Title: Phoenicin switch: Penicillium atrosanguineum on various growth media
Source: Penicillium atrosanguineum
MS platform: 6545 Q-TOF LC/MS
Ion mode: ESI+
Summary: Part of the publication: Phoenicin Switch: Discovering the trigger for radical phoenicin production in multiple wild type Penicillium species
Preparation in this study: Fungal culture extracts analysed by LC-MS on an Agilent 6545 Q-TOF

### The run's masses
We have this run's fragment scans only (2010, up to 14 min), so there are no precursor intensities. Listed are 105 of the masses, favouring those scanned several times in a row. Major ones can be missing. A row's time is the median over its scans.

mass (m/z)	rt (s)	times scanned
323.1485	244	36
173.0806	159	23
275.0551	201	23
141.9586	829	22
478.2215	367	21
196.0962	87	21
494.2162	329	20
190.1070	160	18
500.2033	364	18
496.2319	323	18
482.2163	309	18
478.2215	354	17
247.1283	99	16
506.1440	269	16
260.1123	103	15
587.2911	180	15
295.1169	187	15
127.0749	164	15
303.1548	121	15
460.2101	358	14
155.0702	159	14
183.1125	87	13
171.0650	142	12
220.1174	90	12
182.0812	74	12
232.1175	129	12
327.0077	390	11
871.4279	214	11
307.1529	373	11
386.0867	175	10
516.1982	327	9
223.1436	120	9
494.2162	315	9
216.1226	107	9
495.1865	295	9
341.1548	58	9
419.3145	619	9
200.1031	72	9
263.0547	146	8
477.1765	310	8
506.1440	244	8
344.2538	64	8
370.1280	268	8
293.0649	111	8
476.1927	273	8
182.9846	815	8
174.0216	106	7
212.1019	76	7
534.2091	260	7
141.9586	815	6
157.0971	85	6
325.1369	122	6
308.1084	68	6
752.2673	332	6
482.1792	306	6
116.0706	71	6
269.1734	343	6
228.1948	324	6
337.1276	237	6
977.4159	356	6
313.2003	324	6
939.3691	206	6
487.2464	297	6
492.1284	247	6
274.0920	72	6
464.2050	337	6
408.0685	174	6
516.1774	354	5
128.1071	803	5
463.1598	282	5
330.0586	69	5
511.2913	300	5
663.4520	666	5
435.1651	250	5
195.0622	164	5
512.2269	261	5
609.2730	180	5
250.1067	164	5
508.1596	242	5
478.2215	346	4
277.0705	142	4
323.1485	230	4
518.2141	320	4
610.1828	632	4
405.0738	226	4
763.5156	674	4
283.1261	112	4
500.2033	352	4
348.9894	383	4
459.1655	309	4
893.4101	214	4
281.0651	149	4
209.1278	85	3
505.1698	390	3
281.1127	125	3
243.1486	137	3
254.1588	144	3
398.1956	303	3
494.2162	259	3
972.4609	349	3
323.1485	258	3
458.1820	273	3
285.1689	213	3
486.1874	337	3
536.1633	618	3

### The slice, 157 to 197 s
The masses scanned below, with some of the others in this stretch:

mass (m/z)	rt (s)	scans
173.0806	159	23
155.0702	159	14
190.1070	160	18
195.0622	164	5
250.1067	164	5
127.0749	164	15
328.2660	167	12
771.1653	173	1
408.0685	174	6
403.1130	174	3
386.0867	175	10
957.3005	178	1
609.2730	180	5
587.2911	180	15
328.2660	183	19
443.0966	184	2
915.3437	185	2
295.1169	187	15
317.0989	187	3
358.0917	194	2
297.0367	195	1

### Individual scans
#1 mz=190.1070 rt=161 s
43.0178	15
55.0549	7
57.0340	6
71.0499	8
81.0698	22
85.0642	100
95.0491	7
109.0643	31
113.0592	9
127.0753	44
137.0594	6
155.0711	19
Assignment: Ion C8H16NO4+, likely [M+NH4]+ of C8H12O4; structure open.
Structure candidates for C8H12O4 [M+NH4]+, most likely first: CC1(CCC(=O)O)CCC(=O)O1 (in silico): 0.09; CC1(C)OC(=O)CC1CC(=O)O: 0.04; 3-Isopropenylpentanedioic acid, C=C(C)C(CC(=O)O)CC(=O)O: 0.03; something else: 0.84
Peaks: 43.0178 C2H3O+ loss of C6H13NO3; 55.0549 C4H7+ loss of C4H9NO4; 57.0340 C3H5O+ loss of C5H11NO3; 71.0499 C4H7O+ loss of C4H9NO3; 81.0698 C6H9+ loss of C2H7NO4; 85.0642 C5H9O+ loss of C3H7NO3; 95.0491 C6H7O+; 109.0643 C7H9O+; 113.0592 C6H9O2+ loss of C2H7NO2; 127.0753 C7H11O2+ loss of CH5NO2; 137.0594 C8H9O2+ loss of 2 H2O + NH3; 155.0711 C8H11O3+ loss of H2O + NH3

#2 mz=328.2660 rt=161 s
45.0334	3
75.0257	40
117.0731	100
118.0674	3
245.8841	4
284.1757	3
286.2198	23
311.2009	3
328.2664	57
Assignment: Precursor loses C3H6 to 286.2198. Ranked ion formulas (unconfirmed): C19H38NOS+, score 0.53. Top candidate: [M+H]+ of C19H37NOS. If C19H38NOS+: peaks explained: 286.2198 C16H32NOS+, 117.0731 C6H13S+, 75.0257 C3H7S+.

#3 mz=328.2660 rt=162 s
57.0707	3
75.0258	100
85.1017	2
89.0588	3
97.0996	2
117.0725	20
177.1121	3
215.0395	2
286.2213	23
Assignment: Ranked ion formulas (unconfirmed): C19H38NOS+, score 0.34.

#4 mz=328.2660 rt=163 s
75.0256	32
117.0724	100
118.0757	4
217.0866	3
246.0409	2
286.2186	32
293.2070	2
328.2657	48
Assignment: Precursor loses C3H6 to 286.2186. Ranked ion formulas (unconfirmed): C19H38NOS+, score 0.24.

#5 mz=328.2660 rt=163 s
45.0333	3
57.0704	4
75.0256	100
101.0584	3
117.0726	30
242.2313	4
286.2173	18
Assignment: Ranked ion formulas (unconfirmed): C19H38NOS+, score 0.30.

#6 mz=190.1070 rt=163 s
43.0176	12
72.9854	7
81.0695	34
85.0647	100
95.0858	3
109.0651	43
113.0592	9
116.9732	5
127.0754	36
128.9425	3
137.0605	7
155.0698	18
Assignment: Ion C8H16NO4+, likely [M+NH4]+ of C8H12O4; structure open.
Structure candidates for C8H12O4 [M+NH4]+, most likely first: CC1(CCC(=O)O)CCC(=O)O1 (in silico): 0.09; CC1(C)OC(=O)CC1CC(=O)O: 0.04; 3-Isopropenylpentanedioic acid, C=C(C)C(CC(=O)O)CC(=O)O: 0.03; something else: 0.84
Peaks: 43.0176 C2H3O+ loss of C6H13NO3; 81.0695 C6H9+ loss of C2H7NO4; 85.0647 C5H9O+ loss of C3H7NO3; 109.0651 C7H9O+; 113.0592 C6H9O2+ loss of C2H7NO2; 127.0754 C7H11O2+ loss of CH5NO2; 137.0605 C8H9O2+ loss of 2 H2O + NH3; 155.0698 C8H11O3+ loss of H2O + NH3

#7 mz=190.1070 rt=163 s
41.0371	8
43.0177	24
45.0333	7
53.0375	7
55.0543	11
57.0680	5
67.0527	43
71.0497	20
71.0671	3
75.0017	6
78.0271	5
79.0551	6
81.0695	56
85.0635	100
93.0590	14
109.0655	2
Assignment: Ion formula C8H16NO4+; adduct and structure open. This scan alone may not settle the call.

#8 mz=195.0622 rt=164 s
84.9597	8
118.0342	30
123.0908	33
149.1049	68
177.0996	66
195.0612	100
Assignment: Elutes with scan 1, and together they fit one molecule, C8H12O4, as [M+NH4]+ there and [M+Na]+ here. The ion is then C8H12NaO4+.

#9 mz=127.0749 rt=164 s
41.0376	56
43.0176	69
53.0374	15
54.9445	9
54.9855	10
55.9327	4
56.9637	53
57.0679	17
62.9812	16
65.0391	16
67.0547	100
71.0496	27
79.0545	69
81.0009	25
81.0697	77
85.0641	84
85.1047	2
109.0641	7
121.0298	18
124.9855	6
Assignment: Ion C7H11O2+, likely [M+H]+ of C7H10O2; structure open.
Peaks: 41.0376 C3H5+ loss of C4H6O2; 43.0176 C2H3O+ loss of C5H8O; 65.0391 C5H5+ loss of C2H6O2; 67.0547 C5H7+ loss of C2H4O2; 71.0496 C4H7O+ loss of C3H4O; 79.0545 C6H7+ loss of CH4O2; 81.0697 C6H9+ loss of CH2O2; 85.0641 C5H9O+ loss of C2H2O; 109.0641 C7H9O+ loss of H2O

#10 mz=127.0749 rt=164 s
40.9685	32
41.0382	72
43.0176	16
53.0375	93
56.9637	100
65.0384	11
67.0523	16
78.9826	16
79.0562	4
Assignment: Ion formula C7H11O2+; adduct and structure open.
Structure candidates for C7H10O2 [M+H]+, most likely first: C=CC1(C)CCC(=O)O1: 0.09; CCC=C1CCC(=O)O1 (in silico): 0.03; something else: 0.88
Peaks: 41.0382 C3H5+ loss of C4H6O2; 43.0176 C2H3O+ loss of C5H8O; 53.0375 C4H5+ loss of C3H6O2; 65.0384 C5H5+ loss of C2H6O2

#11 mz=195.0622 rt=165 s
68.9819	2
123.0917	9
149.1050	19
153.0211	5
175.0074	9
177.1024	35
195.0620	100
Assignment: Appears at about the same time as scan 1, and the two masses fit one molecule, C8H12O4, as [M+NH4]+ there and [M+Na]+ here. That would make the ion C8H12NaO4+.

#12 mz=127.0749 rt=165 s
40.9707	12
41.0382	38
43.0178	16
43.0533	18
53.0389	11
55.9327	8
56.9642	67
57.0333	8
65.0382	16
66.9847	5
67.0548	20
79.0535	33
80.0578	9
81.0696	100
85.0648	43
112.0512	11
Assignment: Ion C7H11O2+, likely [M+H]+ of C7H10O2; structure open.
Peaks: 41.0382 C3H5+ loss of C4H6O2; 43.0178 C2H3O+ loss of C5H8O; 43.0533 C3H7+ loss of C4H4O2; 53.0389 C4H5+ loss of C3H6O2; 57.0333 C3H5O+ loss of C4H6O; 65.0382 C5H5+ loss of C2H6O2; 67.0548 C5H7+ loss of C2H4O2; 79.0535 C6H7+ loss of CH4O2; 81.0696 C6H9+ loss of CH2O2; 85.0648 C5H9O+ loss of C2H2O

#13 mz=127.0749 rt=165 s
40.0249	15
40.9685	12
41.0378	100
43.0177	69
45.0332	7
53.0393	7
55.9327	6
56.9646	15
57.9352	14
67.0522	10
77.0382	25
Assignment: Ion C7H11O2+, likely [M+H]+ of C7H10O2; structure open.
Peaks: 41.0378 C3H5+ loss of C4H6O2; 43.0177 C2H3O+ loss of C5H8O; 45.0332 C2H5O+ loss of C5H6O; 53.0393 C4H5+ loss of C3H6O2; 77.0382 C6H5+

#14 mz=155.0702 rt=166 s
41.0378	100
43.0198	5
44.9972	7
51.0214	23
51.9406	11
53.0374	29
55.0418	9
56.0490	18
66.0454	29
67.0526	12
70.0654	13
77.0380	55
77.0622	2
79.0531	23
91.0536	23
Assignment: Precursor loses CH2O2 + H2O to 91.0536. Low-mass fragments fit 91.0536 C7H7+, 77.0380 C6H5+, 41.0378 C3H5+.

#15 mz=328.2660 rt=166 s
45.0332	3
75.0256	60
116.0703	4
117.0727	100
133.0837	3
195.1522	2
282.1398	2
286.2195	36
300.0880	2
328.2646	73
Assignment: Precursor loses C3H6 to 286.2195. Ranked ion formulas (unconfirmed): C19H38NOS+, score 0.33.

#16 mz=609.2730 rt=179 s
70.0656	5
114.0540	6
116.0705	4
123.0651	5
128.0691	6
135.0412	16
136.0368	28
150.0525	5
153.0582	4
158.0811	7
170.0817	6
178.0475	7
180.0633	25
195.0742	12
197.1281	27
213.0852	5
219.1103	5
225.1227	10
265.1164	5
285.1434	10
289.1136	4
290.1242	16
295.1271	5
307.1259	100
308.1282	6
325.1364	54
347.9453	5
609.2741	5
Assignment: Ion C26H42N4NaO11+, likely [M+Na]+ of C26H42N4O11; structure open.
Structure candidates for C26H42N4O11 [M+Na]+, most likely first: CC(=O)NC(CCCN(O)C(=O)C=C(C)CCOC(=O)C(CCCN(O)C(=O)C=C(C)CCO)NC(C)=O)C(=O)O (in silico): 0.22; something else: 0.78
Peaks: 70.0656 C4H8N+; 114.0540 C5H8NO2+; 116.0705 C5H10NO2+; 123.0651 C4H11O4+; 135.0412 C6H8NaO2+; 136.0368 C5H7NNaO2+; 150.0525 C6H9NNaO2+; 158.0811 C7H12NO3+; 170.0817 C8H12NO3+; 178.0475 C7H9NNaO3+; 180.0633 C7H11NNaO3+; 195.0742 C7H12N2NaO3+; 197.1281 C10H17N2O2+; 213.0852 C7H14N2NaO4+; 219.1103 C10H16N2NaO2+; 225.1227 C11H17N2O3+; 609.2741 C26H42N4NaO11+ (precursor)

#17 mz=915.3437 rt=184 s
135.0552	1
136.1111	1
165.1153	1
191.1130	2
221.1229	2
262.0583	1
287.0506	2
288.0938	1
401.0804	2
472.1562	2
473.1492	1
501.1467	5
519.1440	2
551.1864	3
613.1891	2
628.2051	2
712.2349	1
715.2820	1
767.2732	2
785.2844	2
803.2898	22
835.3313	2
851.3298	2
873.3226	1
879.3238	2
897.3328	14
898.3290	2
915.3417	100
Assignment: Precursor loses H2O to 897.3328. Low-mass fragments fit 136.1111 C9H14N+.

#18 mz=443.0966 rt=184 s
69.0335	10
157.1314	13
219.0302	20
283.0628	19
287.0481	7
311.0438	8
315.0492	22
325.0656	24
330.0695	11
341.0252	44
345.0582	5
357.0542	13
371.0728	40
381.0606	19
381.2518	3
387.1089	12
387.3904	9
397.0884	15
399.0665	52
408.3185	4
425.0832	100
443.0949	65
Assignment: Ion formula probably C22H19O10+. This scan alone may not settle the call.

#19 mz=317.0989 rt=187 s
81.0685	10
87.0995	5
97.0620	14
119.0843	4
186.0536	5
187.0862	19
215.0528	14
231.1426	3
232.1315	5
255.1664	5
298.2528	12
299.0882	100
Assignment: Ion formula probably C15H18NaO6+.
Peaks: 97.0620 C4H10NaO+; 215.0528 C7H12NaO6+ loss of C8H6; 299.0882 C15H16NaO5+ loss of H2O

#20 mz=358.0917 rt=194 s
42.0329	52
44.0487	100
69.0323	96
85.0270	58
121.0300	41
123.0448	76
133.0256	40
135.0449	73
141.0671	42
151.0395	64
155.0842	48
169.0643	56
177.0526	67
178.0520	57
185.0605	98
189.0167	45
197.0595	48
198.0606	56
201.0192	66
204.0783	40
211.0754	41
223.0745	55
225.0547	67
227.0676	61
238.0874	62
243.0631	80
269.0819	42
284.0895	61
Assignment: Ion formula C18H16NO7+; adduct and structure open. This scan alone may not settle the call.
Peaks: 42.0329 C2H4N+; 44.0487 C2H6N+; 69.0323 C4H5O+; 123.0448 C7H7O2+; 135.0449 C8H7O2+; 151.0395 C8H7O3+; 155.0842 C12H11+; 169.0643 C12H9O+ loss of C6H7NO6; 185.0605 C12H9O2+ loss of C6H7NO5; 197.0595 C13H9O2+ loss of C5H7NO5; 204.0783 C12H12O3+•; 211.0754 C14H11O2+ loss of C4H5NO5; 223.0745 C15H11O2+ loss of C3H5NO5; 225.0547 C14H9O3+ loss of C4H7NO4; 238.0874 C15H12NO2+ loss of C3H4O5; 243.0631 C14H11O4+ loss of C4H5NO3; 269.0819 C16H13O4+ loss of C2H3NO3; 284.0895 C16H14NO4+ loss of C2H2O3

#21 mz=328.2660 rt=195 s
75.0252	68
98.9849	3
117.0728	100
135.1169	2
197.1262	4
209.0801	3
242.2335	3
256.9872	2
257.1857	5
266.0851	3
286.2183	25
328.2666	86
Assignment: Precursor loses C3H6 to 286.2183. Ranked ion formulas (unconfirmed): C19H38NOS+, score 0.35.

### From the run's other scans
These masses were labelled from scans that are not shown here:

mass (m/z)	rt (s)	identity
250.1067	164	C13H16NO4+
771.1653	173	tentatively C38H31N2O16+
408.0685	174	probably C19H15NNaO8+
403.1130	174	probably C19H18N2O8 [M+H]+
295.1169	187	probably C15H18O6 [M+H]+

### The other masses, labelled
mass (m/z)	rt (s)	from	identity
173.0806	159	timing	probably [M+H]+ of the molecule that gives 190.1070 (C8H12O4)
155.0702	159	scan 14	no label
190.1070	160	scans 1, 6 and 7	probably C8H12O4 [M+NH4]+
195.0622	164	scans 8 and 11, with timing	probably [M+Na]+ of the molecule that gives 190.1070 (C8H12O4)
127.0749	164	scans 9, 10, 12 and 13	probably C7H10O2 [M+H]+
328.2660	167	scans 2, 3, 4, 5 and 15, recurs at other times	no label (perhaps background, or a peak's tail)
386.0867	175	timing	probably [M+H-NH3]+ of the molecule that gives 403.1130 (C19H18N2O8)
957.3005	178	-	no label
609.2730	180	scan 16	probably C26H42N4O11 [M+Na]+
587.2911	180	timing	probably [M+H]+ of the molecule that gives 609.2730 (C26H42N4O11)
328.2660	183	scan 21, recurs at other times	no label (perhaps background, or a peak's tail)
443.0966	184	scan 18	tentatively C22H19O10+
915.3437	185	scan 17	no label
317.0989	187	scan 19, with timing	probably [M+Na]+ of the molecule that gives 295.1169 (C15H18O6)
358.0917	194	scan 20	probably C18H16NO7+
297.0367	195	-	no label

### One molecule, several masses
- At 160 s, 3 masses probably come from one molecule, C8H12O4: 190.1070 [M+NH4]+, 173.0806 [M+H]+ and 195.0622 [M+Na]+.
- At 174 s, 2 masses probably come from one molecule, C19H18N2O8: 403.1130 [M+H]+ and 386.0867 [M+H-NH3]+.
- At 180 s, 2 masses probably come from one molecule, C26H42N4O11: 609.2730 [M+Na]+ and 587.2911 [M+H]+.
- At 187 s, 2 masses probably come from one molecule, C15H18O6: 295.1169 [M+H]+ and 317.0989 [M+Na]+.